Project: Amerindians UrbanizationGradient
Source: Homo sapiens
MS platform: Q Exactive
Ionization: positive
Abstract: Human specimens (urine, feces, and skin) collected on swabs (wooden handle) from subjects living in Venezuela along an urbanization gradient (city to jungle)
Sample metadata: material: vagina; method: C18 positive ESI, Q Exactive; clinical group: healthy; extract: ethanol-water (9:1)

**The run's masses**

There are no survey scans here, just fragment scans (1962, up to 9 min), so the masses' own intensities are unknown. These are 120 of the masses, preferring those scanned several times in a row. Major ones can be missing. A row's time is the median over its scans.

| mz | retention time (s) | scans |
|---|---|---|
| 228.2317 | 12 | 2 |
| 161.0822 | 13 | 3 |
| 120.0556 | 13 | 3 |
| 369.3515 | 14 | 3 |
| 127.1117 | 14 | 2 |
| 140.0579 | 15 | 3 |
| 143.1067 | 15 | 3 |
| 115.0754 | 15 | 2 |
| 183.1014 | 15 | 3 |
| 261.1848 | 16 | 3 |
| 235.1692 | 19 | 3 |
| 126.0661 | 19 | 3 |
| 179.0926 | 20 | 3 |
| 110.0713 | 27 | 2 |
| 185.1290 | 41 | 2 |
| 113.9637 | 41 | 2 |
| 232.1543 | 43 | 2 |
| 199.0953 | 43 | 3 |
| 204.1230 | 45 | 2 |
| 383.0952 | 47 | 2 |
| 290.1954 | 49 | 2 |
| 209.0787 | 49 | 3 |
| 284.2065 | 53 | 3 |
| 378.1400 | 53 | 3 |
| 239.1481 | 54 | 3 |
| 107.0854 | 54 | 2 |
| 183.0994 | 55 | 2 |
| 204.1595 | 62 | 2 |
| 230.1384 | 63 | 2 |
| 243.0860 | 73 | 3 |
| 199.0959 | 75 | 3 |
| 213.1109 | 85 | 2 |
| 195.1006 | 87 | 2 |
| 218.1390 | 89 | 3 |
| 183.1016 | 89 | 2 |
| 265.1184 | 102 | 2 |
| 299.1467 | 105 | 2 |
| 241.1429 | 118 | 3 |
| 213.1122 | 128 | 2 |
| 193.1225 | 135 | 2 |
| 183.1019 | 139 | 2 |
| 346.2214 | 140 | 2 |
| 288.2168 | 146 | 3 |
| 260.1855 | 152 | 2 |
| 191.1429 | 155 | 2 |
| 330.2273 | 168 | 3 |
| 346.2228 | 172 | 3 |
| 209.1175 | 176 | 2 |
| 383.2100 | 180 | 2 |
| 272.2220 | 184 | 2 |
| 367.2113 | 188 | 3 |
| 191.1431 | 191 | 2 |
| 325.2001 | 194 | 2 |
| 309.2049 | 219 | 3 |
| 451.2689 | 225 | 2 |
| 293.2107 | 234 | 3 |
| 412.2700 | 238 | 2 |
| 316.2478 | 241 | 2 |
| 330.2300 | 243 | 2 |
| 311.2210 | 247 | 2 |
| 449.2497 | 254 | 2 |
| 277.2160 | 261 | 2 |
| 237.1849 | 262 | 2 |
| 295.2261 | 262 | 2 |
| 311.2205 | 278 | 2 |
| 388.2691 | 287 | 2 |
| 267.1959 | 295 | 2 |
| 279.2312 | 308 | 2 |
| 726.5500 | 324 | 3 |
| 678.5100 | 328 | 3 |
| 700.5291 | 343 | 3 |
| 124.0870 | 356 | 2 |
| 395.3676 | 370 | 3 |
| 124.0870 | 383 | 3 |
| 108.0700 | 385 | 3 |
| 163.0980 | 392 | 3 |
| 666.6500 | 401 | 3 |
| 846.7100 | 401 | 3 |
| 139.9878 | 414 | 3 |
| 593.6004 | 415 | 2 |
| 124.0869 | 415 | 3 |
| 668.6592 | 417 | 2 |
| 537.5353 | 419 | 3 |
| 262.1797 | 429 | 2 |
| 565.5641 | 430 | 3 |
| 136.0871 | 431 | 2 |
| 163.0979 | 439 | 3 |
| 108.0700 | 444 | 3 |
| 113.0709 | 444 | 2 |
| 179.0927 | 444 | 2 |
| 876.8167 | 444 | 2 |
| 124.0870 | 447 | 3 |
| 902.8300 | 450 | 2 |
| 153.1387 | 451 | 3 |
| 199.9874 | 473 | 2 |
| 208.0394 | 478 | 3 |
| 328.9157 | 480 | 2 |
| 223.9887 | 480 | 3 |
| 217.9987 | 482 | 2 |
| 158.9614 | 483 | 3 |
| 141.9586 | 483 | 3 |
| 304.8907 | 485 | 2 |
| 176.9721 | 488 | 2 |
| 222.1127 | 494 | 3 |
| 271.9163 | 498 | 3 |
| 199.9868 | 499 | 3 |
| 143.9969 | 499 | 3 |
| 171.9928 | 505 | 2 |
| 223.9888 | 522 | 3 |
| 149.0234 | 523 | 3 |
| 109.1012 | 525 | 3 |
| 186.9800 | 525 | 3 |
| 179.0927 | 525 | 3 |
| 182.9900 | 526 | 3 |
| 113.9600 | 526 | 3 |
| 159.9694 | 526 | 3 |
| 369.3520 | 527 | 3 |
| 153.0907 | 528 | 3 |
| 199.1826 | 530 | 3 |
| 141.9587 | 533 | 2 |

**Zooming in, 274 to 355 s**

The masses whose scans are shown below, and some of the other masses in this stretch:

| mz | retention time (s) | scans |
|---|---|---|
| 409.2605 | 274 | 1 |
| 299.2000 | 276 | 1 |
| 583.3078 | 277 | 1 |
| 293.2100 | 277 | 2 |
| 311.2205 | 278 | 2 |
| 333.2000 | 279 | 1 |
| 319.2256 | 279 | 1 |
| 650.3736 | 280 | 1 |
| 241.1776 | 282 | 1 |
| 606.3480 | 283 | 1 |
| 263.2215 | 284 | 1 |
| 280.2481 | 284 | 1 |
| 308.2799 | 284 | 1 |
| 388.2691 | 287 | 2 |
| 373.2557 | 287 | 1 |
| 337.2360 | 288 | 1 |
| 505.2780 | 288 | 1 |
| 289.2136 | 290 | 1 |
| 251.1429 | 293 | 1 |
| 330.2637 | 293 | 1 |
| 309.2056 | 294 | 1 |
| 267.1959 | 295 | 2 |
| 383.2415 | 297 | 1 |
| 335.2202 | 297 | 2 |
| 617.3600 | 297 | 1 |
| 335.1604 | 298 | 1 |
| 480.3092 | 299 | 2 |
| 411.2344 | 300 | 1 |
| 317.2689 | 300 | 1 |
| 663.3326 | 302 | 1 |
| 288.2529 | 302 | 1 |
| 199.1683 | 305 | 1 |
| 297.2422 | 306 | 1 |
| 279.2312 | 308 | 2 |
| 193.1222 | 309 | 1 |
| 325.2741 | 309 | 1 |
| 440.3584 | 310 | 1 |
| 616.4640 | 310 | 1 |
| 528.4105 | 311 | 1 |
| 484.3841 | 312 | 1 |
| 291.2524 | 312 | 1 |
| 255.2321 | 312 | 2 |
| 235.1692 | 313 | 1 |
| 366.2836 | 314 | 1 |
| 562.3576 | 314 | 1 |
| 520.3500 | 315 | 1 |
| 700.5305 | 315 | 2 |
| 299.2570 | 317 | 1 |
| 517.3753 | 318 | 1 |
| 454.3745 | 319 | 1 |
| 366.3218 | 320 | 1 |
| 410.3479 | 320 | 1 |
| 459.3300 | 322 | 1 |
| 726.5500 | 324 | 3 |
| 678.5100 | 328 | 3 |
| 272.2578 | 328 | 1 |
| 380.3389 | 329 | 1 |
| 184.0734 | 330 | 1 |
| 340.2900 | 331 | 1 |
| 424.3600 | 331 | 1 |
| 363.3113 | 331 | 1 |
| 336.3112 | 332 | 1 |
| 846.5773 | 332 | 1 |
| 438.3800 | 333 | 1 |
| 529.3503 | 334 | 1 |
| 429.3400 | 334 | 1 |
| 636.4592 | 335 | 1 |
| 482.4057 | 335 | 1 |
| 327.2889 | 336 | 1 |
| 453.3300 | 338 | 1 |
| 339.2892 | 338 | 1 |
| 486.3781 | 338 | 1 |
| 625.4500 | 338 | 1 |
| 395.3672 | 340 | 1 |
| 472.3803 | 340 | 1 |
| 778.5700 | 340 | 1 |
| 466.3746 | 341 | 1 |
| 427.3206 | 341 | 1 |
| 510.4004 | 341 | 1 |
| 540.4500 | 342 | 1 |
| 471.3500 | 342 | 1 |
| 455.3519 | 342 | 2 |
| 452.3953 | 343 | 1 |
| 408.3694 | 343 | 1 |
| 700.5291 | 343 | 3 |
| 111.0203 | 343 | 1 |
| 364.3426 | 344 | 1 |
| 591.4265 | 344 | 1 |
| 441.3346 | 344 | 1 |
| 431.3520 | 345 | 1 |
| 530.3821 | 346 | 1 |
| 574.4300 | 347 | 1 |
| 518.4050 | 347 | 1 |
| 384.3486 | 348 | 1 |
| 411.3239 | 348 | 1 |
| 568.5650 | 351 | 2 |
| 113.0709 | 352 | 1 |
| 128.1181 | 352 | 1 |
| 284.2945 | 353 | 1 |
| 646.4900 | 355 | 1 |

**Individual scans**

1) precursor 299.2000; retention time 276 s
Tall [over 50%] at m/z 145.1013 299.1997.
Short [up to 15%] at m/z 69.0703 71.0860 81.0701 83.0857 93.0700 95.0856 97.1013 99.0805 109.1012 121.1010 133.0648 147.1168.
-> Composition C20H27O2+; not identified further.
Annotated peaks: 69.0703 = C5H9+ | 71.0860 = C5H11+ | 81.0701 = C6H9+ | 83.0857 = C6H11+ | 93.0700 = C7H9+ | 95.0856 = C7H11+ | 97.1013 = C7H13+ | 99.0805 = C6H11O+ | 109.1012 = C8H13+ | 133.0648 = C9H9O+ | 145.1013 = C11H13+ | 147.1168 = C11H15+ | 299.1997 = C20H27O2+ (precursor)

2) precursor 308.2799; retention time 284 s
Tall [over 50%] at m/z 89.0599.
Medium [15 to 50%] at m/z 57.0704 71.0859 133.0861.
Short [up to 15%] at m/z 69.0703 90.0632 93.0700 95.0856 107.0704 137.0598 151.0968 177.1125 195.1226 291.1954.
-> Ion C16H38NO4+, likely [M+NH4]+ of C16H34O4; structure open. Likely class: Organooxygen compounds.
Annotated peaks: 57.0704 = C4H9+ | 69.0703 = C5H9+ | 71.0859 = C5H11+ | 93.0700 = C7H9+ | 95.0856 = C7H11+ | 107.0704 = C4H11O3+ | 151.0968 = C6H15O4+

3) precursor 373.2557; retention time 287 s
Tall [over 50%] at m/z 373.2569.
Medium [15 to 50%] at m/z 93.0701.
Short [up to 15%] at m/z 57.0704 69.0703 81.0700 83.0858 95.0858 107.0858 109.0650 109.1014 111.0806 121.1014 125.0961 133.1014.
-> Ion C18H38NaO6+, likely [M+Na]+ of C18H38O6; structure open. Likely class: Organooxygen compounds. This ion alone may not settle the call.
Annotated peaks: 57.0704 = C4H9+ | 69.0703 = C5H9+ | 81.0700 = C6H9+ | 83.0858 = C6H11+ | 93.0701 = C7H9+ | 95.0858 = C7H11+ | 107.0858 = C8H11+ | 109.0650 = C7H9O+ | 109.1014 = C8H13+ | 111.0806 = C7H11O+ | 133.1014 = C10H13+ | 373.2569 = C18H38NaO6+ (precursor)

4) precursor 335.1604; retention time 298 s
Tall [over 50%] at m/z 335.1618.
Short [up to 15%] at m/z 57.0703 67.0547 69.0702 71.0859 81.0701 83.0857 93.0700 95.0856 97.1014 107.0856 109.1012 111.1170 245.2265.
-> Ion formula probably C20H24NaO3+. This ion alone may not settle the call.
Annotated peaks: 57.0703 = C4H9+ | 67.0547 = C5H7+ | 69.0702 = C5H9+ | 71.0859 = C5H11+ | 81.0701 = C6H9+ | 83.0857 = C6H11+ | 93.0700 = C7H9+ | 95.0856 = C7H11+ | 97.1014 = C7H13+ | 107.0856 = C8H11+ | 109.1012 = C8H13+ | 111.1170 = C8H15+ | 335.1618 = C20H24NaO3+ (precursor)

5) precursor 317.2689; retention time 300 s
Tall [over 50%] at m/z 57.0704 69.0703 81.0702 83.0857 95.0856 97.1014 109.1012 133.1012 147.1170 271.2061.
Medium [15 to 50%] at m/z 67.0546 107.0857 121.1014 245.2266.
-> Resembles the [M+H]+ spectrum of FA 18:1;O2 (m/z 315.2530); the precursor differs by +H2. So [M+H]+ of C18H36O4. The formula is firmer than the structure.
Annotated peaks: 57.0704 = C4H9+ | 67.0546 = C5H7+ | 69.0703 = C5H9+ | 81.0702 = C6H9+ | 83.0857 = C6H11+ | 95.0856 = C7H11+ | 97.1014 = C7H13+ | 107.0857 = C8H11+ | 109.1012 = C8H13+ | 133.1012 = C10H13+ | 147.1170 = C11H15+

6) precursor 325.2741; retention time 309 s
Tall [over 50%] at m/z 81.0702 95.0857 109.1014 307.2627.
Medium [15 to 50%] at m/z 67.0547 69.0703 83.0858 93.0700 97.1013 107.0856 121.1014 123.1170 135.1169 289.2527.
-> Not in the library, but it fragments like FA 18:1 offset by +42.0106 = +C2H2O. Formula C20H36O3, [M+H]+. The link is tentative.
Annotated peaks: 67.0547 = C5H7+ | 69.0703 = C5H9+ | 81.0702 = C6H9+ | 83.0858 = C6H11+ | 93.0700 = C7H9+ | 95.0857 = C7H11+ | 97.1013 = C7H13+ | 107.0856 = C8H11+ | 109.1014 = C8H13+ | 123.1170 = C9H15+ | 135.1169 = C10H15+ | 289.2527 = C20H33O+ | 307.2627 = C20H35O2+

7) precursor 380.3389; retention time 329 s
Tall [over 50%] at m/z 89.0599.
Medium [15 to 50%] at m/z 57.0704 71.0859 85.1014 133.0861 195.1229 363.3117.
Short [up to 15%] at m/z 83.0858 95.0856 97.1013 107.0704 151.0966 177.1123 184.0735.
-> Likely 3,6,9,12-Tetraoxatetracosan-1-ol, CCCCCCCCCCCCOCCOCCOCCOCCO or a close isomer (C20H42O5, [M+NH4]+). Likely class: Organooxygen compounds.
Annotated peaks: 57.0704 = C4H9+ | 71.0859 = C5H11+ | 85.1014 = C6H13+ | 95.0856 = C7H11+ | 97.1013 = C7H13+ | 107.0704 = C4H11O3+ | 151.0966 = C6H15O4+ | 195.1229 = C8H19O5+ | 363.3117 = C20H43O5+

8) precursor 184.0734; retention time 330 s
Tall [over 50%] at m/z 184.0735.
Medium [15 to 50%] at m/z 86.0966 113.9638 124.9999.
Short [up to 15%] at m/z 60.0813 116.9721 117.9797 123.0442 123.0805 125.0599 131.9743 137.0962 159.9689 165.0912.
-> Composition C5H15NO4P+; not identified further.
Annotated peaks: 60.0813 = C3H10N+ | 86.0966 = C5H12N+ | 124.9999 = C2H6O4P+ | 184.0735 = C5H15NO4P+ (precursor)

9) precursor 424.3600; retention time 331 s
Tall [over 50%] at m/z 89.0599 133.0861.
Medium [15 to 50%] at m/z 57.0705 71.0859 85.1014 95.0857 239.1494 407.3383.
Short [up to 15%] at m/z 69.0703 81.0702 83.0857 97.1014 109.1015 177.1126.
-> Low-mass fragments fit 133.0861 C6H13O3+, 109.1015 C8H13+, 97.1014 C7H13+, 95.0857 C7H11+, 89.0599 C4H9O2+, 85.1014 C6H13+, 83.0857 C6H11+, 81.0702 C6H9+, 71.0859 C5H11+, 69.0703 C5H9+, 57.0705 C4H9+.

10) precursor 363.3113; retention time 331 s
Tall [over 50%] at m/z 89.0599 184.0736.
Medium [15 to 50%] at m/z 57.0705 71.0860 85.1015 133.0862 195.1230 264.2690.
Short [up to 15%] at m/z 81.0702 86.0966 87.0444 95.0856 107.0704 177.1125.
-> Comes out with scan 7, and the two masses fit one molecule, C20H42O5, as [M+NH4]+ there and [M+H]+ here. From this scan alone: Low-mass fragments fit 133.0862 C6H13O3+, 107.0704 C4H11O3+, 95.0856 C7H11+, 89.0599 C4H9O2+, 87.0444 C4H7O2+, 86.0966 C5H12N+, 85.1015 C6H13+, 81.0702 C6H9+, 71.0860 C5H11+, 57.0705 C4H9+.

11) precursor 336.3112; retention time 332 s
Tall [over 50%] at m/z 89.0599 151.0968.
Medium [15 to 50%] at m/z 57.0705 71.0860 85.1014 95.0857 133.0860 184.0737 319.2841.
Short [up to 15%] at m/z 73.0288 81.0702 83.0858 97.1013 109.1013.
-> Likely Triethylene Glycol Monododecyl Ether, CCCCCCCCCCCCOCCOCCOCCO or a close isomer (C18H38O4, [M+NH4]+). Likely class: Organooxygen compounds.
Annotated peaks: 57.0705 = C4H9+ | 71.0860 = C5H11+ | 73.0288 = C3H5O2+ | 81.0702 = C6H9+ | 83.0858 = C6H11+ | 85.1014 = C6H13+ | 95.0857 = C7H11+ | 97.1013 = C7H13+ | 109.1013 = C8H13+ | 151.0968 = C6H15O4+ | 319.2841 = C18H39O4+

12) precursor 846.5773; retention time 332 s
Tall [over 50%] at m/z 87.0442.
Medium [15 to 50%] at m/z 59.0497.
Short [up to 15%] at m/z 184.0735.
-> Low-mass fragments fit 87.0442 C4H7O2+, 59.0497 C3H7O+.

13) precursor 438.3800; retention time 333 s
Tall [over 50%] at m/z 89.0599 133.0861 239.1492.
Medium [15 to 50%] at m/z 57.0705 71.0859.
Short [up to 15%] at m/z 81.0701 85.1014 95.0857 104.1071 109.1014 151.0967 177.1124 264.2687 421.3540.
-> Ion C23H52NO6+, likely [M+NH4]+ of C23H48O6; structure open. Likely class: Organooxygen compounds.
Annotated peaks: 57.0705 = C4H9+ | 71.0859 = C5H11+ | 81.0701 = C6H9+ | 85.1014 = C6H13+ | 95.0857 = C7H11+ | 109.1014 = C8H13+ | 151.0967 = C6H15O4+ | 239.1492 = C10H23O6+ | 421.3540 = C23H49O6+
Candidates for C23H48O6 [M+NH4]+, with the chance of each: 0.13 2-[2-[2-[2-(2-tridecoxyethoxy)ethoxy]ethoxy]ethoxy]ethanol, CCCCCCCCCCCCCOCCOCCOCCOCCOCCO | 0.08 CCCCCCCCCCCC(C)OCCOCCOCCOCCOCCO (in silico) | 0.03 CCCCCCCC(CCCCC)OCCOCCOCCOCCOCCO | 0.76 other

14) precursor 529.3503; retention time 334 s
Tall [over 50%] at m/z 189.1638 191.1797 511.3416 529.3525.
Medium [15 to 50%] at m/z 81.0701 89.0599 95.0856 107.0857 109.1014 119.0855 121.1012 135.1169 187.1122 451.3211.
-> Ion C30H50NaO6+, likely [M+Na]+ of C30H50O6; structure open. A better scan would help confirm this.
Annotated peaks: 81.0701 = C6H9+ | 95.0856 = C7H11+ | 107.0857 = C8H11+ | 109.1014 = C8H13+ | 119.0855 = C9H11+ | 135.1169 = C10H15+ | 187.1122 = C13H15O+ | 189.1638 = C14H21+ | 191.1797 = C14H23+ | 511.3416 = C30H48NaO5+ | 529.3525 = C30H50NaO6+ (precursor)

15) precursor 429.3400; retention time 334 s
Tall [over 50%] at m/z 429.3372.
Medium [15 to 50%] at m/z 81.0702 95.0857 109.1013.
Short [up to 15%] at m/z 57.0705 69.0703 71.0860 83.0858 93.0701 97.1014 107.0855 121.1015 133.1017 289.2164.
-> Low-mass fragments fit 133.1017 C10H13+, 109.1013 C8H13+, 107.0855 C8H11+, 97.1014 C7H13+, 95.0857 C7H11+, 93.0701 C7H9+, 83.0858 C6H11+, 81.0702 C6H9+, 71.0860 C5H11+, 69.0703 C5H9+, 57.0705 C4H9+. Tentative formulas, best first: C25H49O3S+, score 0.36.

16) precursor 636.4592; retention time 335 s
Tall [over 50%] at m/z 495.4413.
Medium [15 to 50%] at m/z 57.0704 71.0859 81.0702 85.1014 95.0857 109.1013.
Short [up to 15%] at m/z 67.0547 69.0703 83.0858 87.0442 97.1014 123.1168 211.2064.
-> Composition C33H67NO8P+; not identified further. Likely class: Glycerophospholipids.
Annotated peaks: 57.0704 = C4H9+ | 67.0547 = C5H7+ | 69.0703 = C5H9+ | 71.0859 = C5H11+ | 81.0702 = C6H9+ | 83.0858 = C6H11+ | 85.1014 = C6H13+ | 87.0442 = C4H7O2+ | 95.0857 = C7H11+ | 97.1014 = C7H13+ | 109.1013 = C8H13+ | 123.1168 = C9H15+ | 211.2064 = C14H27O+ | 495.4413 = C31H59O4+

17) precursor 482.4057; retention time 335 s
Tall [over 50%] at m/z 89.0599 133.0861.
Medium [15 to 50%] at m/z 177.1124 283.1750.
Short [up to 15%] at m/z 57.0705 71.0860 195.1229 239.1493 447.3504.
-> Ion C25H56NO7+, likely [M+NH4]+ of C25H52O7; structure open. Likely class: Organooxygen compounds.
Annotated peaks: 57.0705 = C4H9+ | 71.0860 = C5H11+ | 283.1750 = C12H27O7+
Candidates for C25H52O7 [M+NH4]+, with the chance of each: 0.27 CCCCCCCCCCCCCOCCOCCOCCOCCOCCOCCO | 0.08 CCCCCCCCCCCC(C)OCCOCCOCCOCCOCCOCCO (in silico) | 0.65 other

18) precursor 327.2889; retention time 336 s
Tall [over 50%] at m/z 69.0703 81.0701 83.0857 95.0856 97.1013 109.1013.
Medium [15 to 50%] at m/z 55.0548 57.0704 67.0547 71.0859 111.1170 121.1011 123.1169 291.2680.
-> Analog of FA 18:1; mass difference +44.0262, +C2H4O. Likely C20H38O3, observed as [M+H]+. The formula is firmer than the structure.
Annotated peaks: 55.0548 = C4H7+ | 57.0704 = C4H9+ | 67.0547 = C5H7+ | 69.0703 = C5H9+ | 71.0859 = C5H11+ | 81.0701 = C6H9+ | 83.0857 = C6H11+ | 95.0856 = C7H11+ | 97.1013 = C7H13+ | 109.1013 = C8H13+ | 111.1170 = C8H15+ | 123.1169 = C9H15+ | 291.2680 = C20H35O+

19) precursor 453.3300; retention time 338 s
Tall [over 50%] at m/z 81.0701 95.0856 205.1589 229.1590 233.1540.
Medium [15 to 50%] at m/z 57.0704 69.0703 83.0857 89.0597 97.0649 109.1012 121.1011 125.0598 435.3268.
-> Low-mass fragments fit 125.0598 C7H9O2+, 109.1012 C8H13+, 97.0649 C6H9O+, 95.0856 C7H11+, 89.0597 C4H9O2+, 83.0857 C6H11+, 81.0701 C6H9+, 69.0703 C5H9+, 57.0704 C4H9+. Tentative formulas, best first: C25H45N2O5+, score 0.16.

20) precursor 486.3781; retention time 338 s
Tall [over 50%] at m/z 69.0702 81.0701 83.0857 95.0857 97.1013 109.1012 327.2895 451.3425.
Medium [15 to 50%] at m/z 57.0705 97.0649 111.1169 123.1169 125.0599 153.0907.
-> Ion formula probably C27H52NO6+.
Annotated peaks: 57.0705 = C4H9+ | 69.0702 = C5H9+ | 81.0701 = C6H9+ | 83.0857 = C6H11+ | 95.0857 = C7H11+ | 97.0649 = C6H9O+ | 97.1013 = C7H13+ | 109.1012 = C8H13+ | 111.1169 = C8H15+ | 123.1169 = C9H15+ | 125.0599 = C7H9O2+ | 153.0907 = C9H13O2+ | 327.2895 = C20H39O3+ | 451.3425 = C27H47O5+

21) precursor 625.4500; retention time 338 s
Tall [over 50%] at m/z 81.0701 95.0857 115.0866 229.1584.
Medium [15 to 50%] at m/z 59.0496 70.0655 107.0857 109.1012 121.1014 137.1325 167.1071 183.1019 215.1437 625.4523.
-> Low-mass fragments fit 137.1325 C10H17+, 115.0866 C5H11N2O+, 109.1012 C8H13+, 107.0857 C8H11+, 95.0857 C7H11+, 81.0701 C6H9+, 70.0655 C4H8N+, 59.0496 C3H7O+.

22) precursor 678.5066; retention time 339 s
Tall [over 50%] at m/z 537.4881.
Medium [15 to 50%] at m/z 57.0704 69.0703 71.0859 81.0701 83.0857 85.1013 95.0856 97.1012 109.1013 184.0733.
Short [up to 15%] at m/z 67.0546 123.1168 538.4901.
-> Composition C36H73NO8P+; not identified further. Likely class: Glycerophospholipids.
Annotated peaks: 57.0704 = C4H9+ | 67.0546 = C5H7+ | 69.0703 = C5H9+ | 71.0859 = C5H11+ | 81.0701 = C6H9+ | 83.0857 = C6H11+ | 85.1013 = C6H13+ | 95.0856 = C7H11+ | 97.1012 = C7H13+ | 109.1013 = C8H13+ | 123.1168 = C9H15+ | 184.0733 = C5H15NO4P+ | 537.4881 = C34H65O4+

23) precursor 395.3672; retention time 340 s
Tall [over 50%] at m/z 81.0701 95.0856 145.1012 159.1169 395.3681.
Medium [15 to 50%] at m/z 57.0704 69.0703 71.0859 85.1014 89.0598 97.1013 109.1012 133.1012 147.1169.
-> Ion C29H47+, likely [M+H-2H2O]+ of C29H50O2; structure open. Likely class: Steroids and steroid derivatives.
Annotated peaks: 57.0704 = C4H9+ | 69.0703 = C5H9+ | 71.0859 = C5H11+ | 81.0701 = C6H9+ | 85.1014 = C6H13+ | 95.0856 = C7H11+ | 97.1013 = C7H13+ | 109.1012 = C8H13+ | 133.1012 = C10H13+ | 145.1012 = C11H13+ | 147.1169 = C11H15+ | 159.1169 = C12H15+ | 395.3681 = C29H47+ (precursor)

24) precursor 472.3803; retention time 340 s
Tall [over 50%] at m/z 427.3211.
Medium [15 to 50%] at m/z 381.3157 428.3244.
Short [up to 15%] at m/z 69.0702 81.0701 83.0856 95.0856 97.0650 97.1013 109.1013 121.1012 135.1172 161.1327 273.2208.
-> Ion formula probably C30H50NO3+.
Annotated peaks: 69.0702 = C5H9+ | 81.0701 = C6H9+ | 83.0856 = C6H11+ | 95.0856 = C7H11+ | 97.0650 = C6H9O+ | 97.1013 = C7H13+ | 109.1013 = C8H13+ | 135.1172 = C10H15+ | 161.1327 = C12H17+ | 273.2208 = C19H29O+ | 381.3157 = C27H41O+ | 427.3211 = C28H43O3+

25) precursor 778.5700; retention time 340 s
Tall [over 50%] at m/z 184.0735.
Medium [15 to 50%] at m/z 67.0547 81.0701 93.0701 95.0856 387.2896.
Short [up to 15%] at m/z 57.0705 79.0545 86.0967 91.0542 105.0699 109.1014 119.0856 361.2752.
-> Ion formula probably C45H79NO7P+. The selected precursor is its M+2 isotope peak.

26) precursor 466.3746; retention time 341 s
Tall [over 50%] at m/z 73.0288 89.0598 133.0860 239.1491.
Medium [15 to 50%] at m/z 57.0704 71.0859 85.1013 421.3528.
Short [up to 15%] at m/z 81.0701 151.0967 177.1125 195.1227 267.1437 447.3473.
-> Ion C24H52NO7+, likely [M+NH4]+ of C24H48O7; structure open. Likely class: Carboxylic acids and derivatives. A better scan would help confirm this.
Annotated peaks: 57.0704 = C4H9+ | 71.0859 = C5H11+ | 73.0288 = C3H5O2+ | 81.0701 = C6H9+ | 85.1013 = C6H13+ | 151.0967 = C6H15O4+ | 195.1227 = C8H19O5+ | 239.1491 = C10H23O6+ | 267.1437 = C11H23O7+ | 421.3528 = C23H49O6+
Candidates for C24H48O7 [M+NH4]+, with the chance of each: 0.05 CCCCCCCCCCCCCC(=O)OCCOCCOCCOCCOCCO | 0.05 CCCCCCCCCCCCCOCCOCCOCCOCCOCCOC=O (in silico) | 0.03 CCCCCCCCCCCCOCCOCCOCCOCCOCCOC(C)=O | 0.87 other

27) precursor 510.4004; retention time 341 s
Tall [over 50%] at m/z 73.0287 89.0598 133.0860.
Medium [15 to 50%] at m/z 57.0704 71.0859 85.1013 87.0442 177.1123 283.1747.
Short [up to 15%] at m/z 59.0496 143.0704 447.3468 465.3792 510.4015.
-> Ion C26H56NO8+, likely [M+NH4]+ of C26H52O8; structure open.
Annotated peaks: 57.0704 = C4H9+ | 59.0496 = C3H7O+ | 71.0859 = C5H11+ | 73.0287 = C3H5O2+ | 85.1013 = C6H13+ | 87.0442 = C4H7O2+ | 89.0598 = C4H9O2+ | 133.0860 = C6H13O3+ | 143.0704 = C7H11O3+ | 177.1123 = C8H17O4+ | 283.1747 = C12H27O7+ | 465.3792 = C25H53O7+ | 510.4015 = C26H56NO8+ (precursor)
Candidates for C26H52O8 [M+NH4]+, with the chance of each: 0.35 CCCCCCCCCCCCCC(=O)OCCOCCOCCOCCOCCOCCO | 0.06 CCCCCCCCCCCCCOCCOCCOCCOCCOCCOCCC(=O)O | 0.59 other

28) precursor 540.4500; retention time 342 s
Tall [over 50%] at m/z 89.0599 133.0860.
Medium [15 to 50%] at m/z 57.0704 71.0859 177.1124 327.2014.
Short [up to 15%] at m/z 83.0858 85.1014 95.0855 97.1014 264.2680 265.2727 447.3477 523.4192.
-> Ion C28H62NO8+, likely [M+NH4]+ of C28H58O8; structure open. Likely class: Organooxygen compounds.
Annotated peaks: 57.0704 = C4H9+ | 71.0859 = C5H11+ | 83.0858 = C6H11+ | 85.1014 = C6H13+ | 95.0855 = C7H11+ | 97.1014 = C7H13+ | 264.2680 = C18H34N+ | 327.2014 = C14H31O8+ | 523.4192 = C28H59O8+
Candidates for C28H58O8 [M+NH4]+, with the chance of each: 0.52 CCCCCCCCCCCCCCOCCOCCOCCOCCOCCOCCOCCO | 0.48 other

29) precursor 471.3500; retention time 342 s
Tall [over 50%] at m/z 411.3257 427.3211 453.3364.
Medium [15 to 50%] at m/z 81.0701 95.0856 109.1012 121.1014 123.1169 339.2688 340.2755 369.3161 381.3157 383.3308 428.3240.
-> Low-mass fragments fit 123.1169 C9H15+, 109.1012 C8H13+, 95.0856 C7H11+, 81.0701 C6H9+.

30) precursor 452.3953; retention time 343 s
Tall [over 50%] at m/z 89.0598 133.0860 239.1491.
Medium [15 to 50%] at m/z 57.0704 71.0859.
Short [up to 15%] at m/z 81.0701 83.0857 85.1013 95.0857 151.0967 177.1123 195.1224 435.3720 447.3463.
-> Likely CCCCCCCCCCCCCCOCCOCCOCCOCCOCCO or a close isomer (C24H50O6, [M+NH4]+). Likely class: Organooxygen compounds.
Annotated peaks: 57.0704 = C4H9+ | 71.0859 = C5H11+ | 81.0701 = C6H9+ | 83.0857 = C6H11+ | 85.1013 = C6H13+ | 95.0857 = C7H11+ | 151.0967 = C6H15O4+ | 195.1224 = C8H19O5+ | 239.1491 = C10H23O6+

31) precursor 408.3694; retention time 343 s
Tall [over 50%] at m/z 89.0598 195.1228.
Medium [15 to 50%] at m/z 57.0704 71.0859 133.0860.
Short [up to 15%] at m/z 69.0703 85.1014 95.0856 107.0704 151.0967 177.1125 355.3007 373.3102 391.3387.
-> [M+NH4]+ of C22H46O5; a weak lead is 2-[2-[2-(2-tetradecoxyethoxy)ethoxy]ethoxy]ethanol, CCCCCCCCCCCCCCOCCOCCOCCOCCO or something close to it. Likely class: Organooxygen compounds.
Annotated peaks: 57.0704 = C4H9+ | 69.0703 = C5H9+ | 71.0859 = C5H11+ | 85.1014 = C6H13+ | 95.0856 = C7H11+ | 107.0704 = C4H11O3+ | 151.0967 = C6H15O4+ | 195.1228 = C8H19O5+

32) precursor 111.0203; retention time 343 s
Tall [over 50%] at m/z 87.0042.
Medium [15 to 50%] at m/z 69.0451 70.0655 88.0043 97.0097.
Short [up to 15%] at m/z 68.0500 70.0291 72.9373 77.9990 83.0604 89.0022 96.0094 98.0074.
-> No confident match or formula.

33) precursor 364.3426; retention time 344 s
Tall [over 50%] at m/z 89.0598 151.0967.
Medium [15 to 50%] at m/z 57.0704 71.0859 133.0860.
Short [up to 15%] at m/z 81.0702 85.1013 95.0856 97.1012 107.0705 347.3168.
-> [M+NH4]+ of C20H42O4; a weak lead is 2-[2-(2-tetradecoxyethoxy)ethoxy]ethanol, CCCCCCCCCCCCCCOCCOCCOCCO or something close to it. Likely class: Organooxygen compounds.
Annotated peaks: 57.0704 = C4H9+ | 71.0859 = C5H11+ | 85.1013 = C6H13+ | 97.1012 = C7H13+ | 107.0705 = C4H11O3+ | 151.0967 = C6H15O4+ | 347.3168 = C20H43O4+

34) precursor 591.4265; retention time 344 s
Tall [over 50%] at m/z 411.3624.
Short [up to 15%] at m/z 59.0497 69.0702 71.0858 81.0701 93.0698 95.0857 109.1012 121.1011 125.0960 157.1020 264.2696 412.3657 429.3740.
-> [M+H]+ of C35H58O7; a weak lead is CCC(CCC(C)C1CCC2C3C(=O)C=C4CC(OC5OC(CO)C(O)C(O)C5O)CCC4(C)C3CCC12C)C(C)C or something close to it. Likely class: Steroids and steroid derivatives.
Annotated peaks: 59.0497 = C3H7O+ | 71.0858 = C5H11+ | 81.0701 = C6H9+ | 95.0857 = C7H11+ | 109.1012 = C8H13+ | 411.3624 = C29H47O+ | 429.3740 = C29H49O2+

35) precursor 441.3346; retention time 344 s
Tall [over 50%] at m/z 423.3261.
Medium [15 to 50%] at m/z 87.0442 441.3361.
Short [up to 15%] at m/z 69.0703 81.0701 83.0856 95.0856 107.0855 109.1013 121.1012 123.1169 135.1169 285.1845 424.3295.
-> Ion C29H45O3+, likely [M+H]+ of C29H44O3; structure open.
Annotated peaks: 69.0703 = C5H9+ | 81.0701 = C6H9+ | 83.0856 = C6H11+ | 87.0442 = C4H7O2+ | 95.0856 = C7H11+ | 107.0855 = C8H11+ | 109.1013 = C8H13+ | 123.1169 = C9H15+ | 135.1169 = C10H15+ | 285.1845 = C19H25O2+ | 423.3261 = C29H43O2+ | 441.3361 = C29H45O3+ (precursor)

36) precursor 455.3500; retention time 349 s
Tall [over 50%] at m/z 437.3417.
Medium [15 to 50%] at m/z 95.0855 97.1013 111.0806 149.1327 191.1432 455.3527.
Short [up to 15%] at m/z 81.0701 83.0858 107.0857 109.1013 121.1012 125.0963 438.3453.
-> Ion C30H47O3+, likely [M+H]+ of C30H46O3; structure open.
Annotated peaks: 81.0701 = C6H9+ | 83.0858 = C6H11+ | 95.0855 = C7H11+ | 97.1013 = C7H13+ | 107.0857 = C8H11+ | 109.1013 = C8H13+ | 111.0806 = C7H11O+ | 149.1327 = C11H17+ | 191.1432 = C13H19O+ | 437.3417 = C30H45O2+ | 455.3527 = C30H47O3+ (precursor)

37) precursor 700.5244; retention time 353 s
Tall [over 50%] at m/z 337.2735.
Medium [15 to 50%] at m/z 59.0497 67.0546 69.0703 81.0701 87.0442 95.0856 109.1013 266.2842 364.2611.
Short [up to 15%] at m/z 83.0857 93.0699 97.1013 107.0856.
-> Ion formula probably C39H75NO7P+. A better scan would help confirm this.
Annotated peaks: 59.0497 = C3H7O+ | 67.0546 = C5H7+ | 69.0703 = C5H9+ | 81.0701 = C6H9+ | 83.0857 = C6H11+ | 87.0442 = C4H7O2+ | 93.0699 = C7H9+ | 95.0856 = C7H11+ | 97.1013 = C7H13+ | 107.0856 = C8H11+ | 109.1013 = C8H13+ | 266.2842 = C18H36N+ | 337.2735 = C21H37O3+ | 364.2611 = C18H39NO4P+

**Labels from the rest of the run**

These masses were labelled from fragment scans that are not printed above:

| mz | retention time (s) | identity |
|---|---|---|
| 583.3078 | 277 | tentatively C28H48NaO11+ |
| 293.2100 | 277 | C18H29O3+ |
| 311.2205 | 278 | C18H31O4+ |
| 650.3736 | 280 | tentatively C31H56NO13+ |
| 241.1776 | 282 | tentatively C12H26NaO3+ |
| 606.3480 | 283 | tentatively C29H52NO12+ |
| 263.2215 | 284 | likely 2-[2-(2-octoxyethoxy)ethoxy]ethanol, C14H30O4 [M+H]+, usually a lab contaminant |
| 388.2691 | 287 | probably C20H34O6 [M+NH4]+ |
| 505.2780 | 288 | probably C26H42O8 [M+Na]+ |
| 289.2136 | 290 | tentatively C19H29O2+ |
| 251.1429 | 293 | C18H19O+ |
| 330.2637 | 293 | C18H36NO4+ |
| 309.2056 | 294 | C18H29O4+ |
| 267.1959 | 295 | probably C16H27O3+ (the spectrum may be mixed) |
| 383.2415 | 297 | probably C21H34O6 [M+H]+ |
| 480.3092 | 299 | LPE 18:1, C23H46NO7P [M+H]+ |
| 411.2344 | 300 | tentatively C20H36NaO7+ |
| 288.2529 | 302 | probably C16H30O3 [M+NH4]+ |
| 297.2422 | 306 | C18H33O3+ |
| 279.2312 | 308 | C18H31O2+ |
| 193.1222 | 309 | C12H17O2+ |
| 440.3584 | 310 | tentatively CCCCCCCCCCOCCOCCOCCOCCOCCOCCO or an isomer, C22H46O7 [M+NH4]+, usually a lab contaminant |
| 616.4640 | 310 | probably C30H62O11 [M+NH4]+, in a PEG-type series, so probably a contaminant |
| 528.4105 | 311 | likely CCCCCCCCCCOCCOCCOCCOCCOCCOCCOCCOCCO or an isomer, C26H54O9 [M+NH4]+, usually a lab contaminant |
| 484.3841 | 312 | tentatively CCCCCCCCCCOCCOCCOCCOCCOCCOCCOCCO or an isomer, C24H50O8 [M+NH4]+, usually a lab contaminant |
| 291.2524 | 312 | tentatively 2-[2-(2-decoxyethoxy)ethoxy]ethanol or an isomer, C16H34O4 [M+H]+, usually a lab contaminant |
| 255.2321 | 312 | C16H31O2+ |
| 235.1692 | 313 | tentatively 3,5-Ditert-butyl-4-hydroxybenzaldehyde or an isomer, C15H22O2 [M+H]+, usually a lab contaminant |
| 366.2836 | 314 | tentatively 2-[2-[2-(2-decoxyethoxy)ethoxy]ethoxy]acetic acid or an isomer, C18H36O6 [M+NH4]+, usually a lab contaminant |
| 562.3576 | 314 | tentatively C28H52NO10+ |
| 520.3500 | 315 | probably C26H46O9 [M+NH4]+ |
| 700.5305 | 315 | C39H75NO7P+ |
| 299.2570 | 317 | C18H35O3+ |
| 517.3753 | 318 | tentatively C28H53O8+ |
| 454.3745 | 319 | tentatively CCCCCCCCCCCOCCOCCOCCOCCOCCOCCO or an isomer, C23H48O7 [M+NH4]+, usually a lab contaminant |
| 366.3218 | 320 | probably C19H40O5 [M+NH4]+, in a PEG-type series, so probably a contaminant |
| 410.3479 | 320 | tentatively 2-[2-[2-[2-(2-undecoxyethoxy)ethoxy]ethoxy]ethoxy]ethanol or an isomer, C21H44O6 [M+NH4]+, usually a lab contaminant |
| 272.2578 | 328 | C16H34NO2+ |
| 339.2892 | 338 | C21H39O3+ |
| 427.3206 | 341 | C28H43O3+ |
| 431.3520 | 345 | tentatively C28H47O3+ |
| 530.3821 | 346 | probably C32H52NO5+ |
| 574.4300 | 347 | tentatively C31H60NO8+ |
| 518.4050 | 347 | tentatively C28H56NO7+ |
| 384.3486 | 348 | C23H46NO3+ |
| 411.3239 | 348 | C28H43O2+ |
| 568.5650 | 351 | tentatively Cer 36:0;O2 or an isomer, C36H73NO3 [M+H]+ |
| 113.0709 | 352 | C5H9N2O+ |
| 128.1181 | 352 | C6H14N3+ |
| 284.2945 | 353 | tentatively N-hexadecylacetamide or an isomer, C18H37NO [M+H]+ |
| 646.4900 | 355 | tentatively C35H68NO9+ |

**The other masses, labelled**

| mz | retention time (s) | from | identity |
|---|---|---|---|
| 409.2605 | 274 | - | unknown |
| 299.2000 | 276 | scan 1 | C20H27O2+ |
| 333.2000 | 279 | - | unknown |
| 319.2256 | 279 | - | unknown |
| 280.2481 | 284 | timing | probably [M+NH4]+ of the molecule that gives 263.2215 (likely 2-[2-(2-octoxyethoxy)ethoxy]ethanol), usually a lab contaminant |
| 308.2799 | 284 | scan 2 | probably C16H34O4 [M+NH4]+ |
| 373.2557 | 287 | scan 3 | probably C18H38O6 [M+Na]+ |
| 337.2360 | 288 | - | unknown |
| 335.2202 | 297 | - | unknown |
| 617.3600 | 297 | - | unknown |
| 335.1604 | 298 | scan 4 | tentatively C20H24NaO3+ |
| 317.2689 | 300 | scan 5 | probably C18H36O4 [M+H]+ |
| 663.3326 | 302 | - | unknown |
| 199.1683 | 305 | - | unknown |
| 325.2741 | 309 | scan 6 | probably C20H36O3 [M+H]+ |
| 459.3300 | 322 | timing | probably [M+Na]+ of the molecule that gives 454.3745 (tentatively CCCCCCCCCCCOCCOCCOCCOCCOCCOCCO or an isomer), usually a lab contaminant |
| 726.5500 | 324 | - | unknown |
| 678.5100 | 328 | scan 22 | C36H73NO8P+ |
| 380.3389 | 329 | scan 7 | likely 3,6,9,12-Tetraoxatetracosan-1-ol or an isomer, C20H42O5 [M+NH4]+, usually a lab contaminant |
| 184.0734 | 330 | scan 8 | C5H15NO4P+ |
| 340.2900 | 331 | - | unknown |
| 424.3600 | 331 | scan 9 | unknown |
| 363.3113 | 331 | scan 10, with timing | probably [M+H]+ of the molecule that gives 380.3389 (likely 3,6,9,12-Tetraoxatetracosan-1-ol or an isomer), usually a lab contaminant |
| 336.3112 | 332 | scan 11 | likely Triethylene Glycol Monododecyl Ether or an isomer, C18H38O4 [M+NH4]+, usually a lab contaminant |
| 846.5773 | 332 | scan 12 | unknown |
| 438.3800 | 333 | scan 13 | probably C23H48O6 [M+NH4]+ |
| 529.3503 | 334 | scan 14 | probably C30H50O6 [M+Na]+ |
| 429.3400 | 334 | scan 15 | unknown |
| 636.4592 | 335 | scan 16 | C33H67NO8P+ |
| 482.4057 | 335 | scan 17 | probably C25H52O7 [M+NH4]+ |
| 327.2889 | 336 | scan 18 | probably C20H38O3 [M+H]+ |
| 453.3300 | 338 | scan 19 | unknown |
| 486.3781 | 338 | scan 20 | tentatively C27H52NO6+ |
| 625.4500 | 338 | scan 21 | unknown |
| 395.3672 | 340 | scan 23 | probably C29H50O2 [M+H-2H2O]+ |
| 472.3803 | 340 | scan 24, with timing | probably [M+NH4]+ of the molecule that gives 455.3519 (C30H46O3) |
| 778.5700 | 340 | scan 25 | perhaps an isotope peak of C45H79NO7P+ |
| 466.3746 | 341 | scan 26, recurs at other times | probably C24H48O7 [M+NH4]+ (perhaps background, or a peak's tail) |
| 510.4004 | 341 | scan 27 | probably C26H52O8 [M+NH4]+ |
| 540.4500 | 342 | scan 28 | probably C28H58O8 [M+NH4]+ |
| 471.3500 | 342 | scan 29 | unknown |
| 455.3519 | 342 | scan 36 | probably C30H46O3 [M+H]+ |
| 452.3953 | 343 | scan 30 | likely CCCCCCCCCCCCCCOCCOCCOCCOCCOCCO or an isomer, C24H50O6 [M+NH4]+, usually a lab contaminant |
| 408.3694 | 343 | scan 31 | tentatively 2-[2-[2-(2-tetradecoxyethoxy)ethoxy]ethoxy]ethanol or an isomer, C22H46O5 [M+NH4]+, usually a lab contaminant |
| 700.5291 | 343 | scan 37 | tentatively C39H75NO7P+ |
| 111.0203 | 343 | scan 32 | unknown |
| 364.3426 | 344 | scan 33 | tentatively 2-[2-(2-tetradecoxyethoxy)ethoxy]ethanol or an isomer, C20H42O4 [M+NH4]+, usually a lab contaminant |
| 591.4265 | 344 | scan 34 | tentatively CCC(CCC(C)C1CCC2C3C(=O)C=C4CC(OC5OC(CO)C(O)C(O)C5O)CCC4(C)C3CCC12C)C(C)C or an isomer, C35H58O7 [M+H]+ |
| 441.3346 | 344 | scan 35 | probably C29H44O3 [M+H]+ |

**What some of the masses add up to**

- At 284 s, 2 masses probably come from one molecule, likely 2-[2-(2-octoxyethoxy)ethoxy]ethanol (C14H30O4), usually a lab contaminant: 263.2215 [M+H]+ and 280.2481 [M+NH4]+.
- At 319 s, 2 masses probably come from one molecule, tentatively CCCCCCCCCCCOCCOCCOCCOCCOCCOCCO or an isomer (C23H48O7), usually a lab contaminant: 454.3745 [M+NH4]+ and 459.3300 [M+Na]+.
- At 329 s, 2 masses probably come from one molecule, likely 3,6,9,12-Tetraoxatetracosan-1-ol or an isomer (C20H42O5), usually a lab contaminant: 380.3389 [M+NH4]+ and 363.3113 [M+H]+.
- At 342 s, 2 masses probably come from one molecule, C30H46O3: 455.3519 [M+H]+ and 472.3803 [M+NH4]+.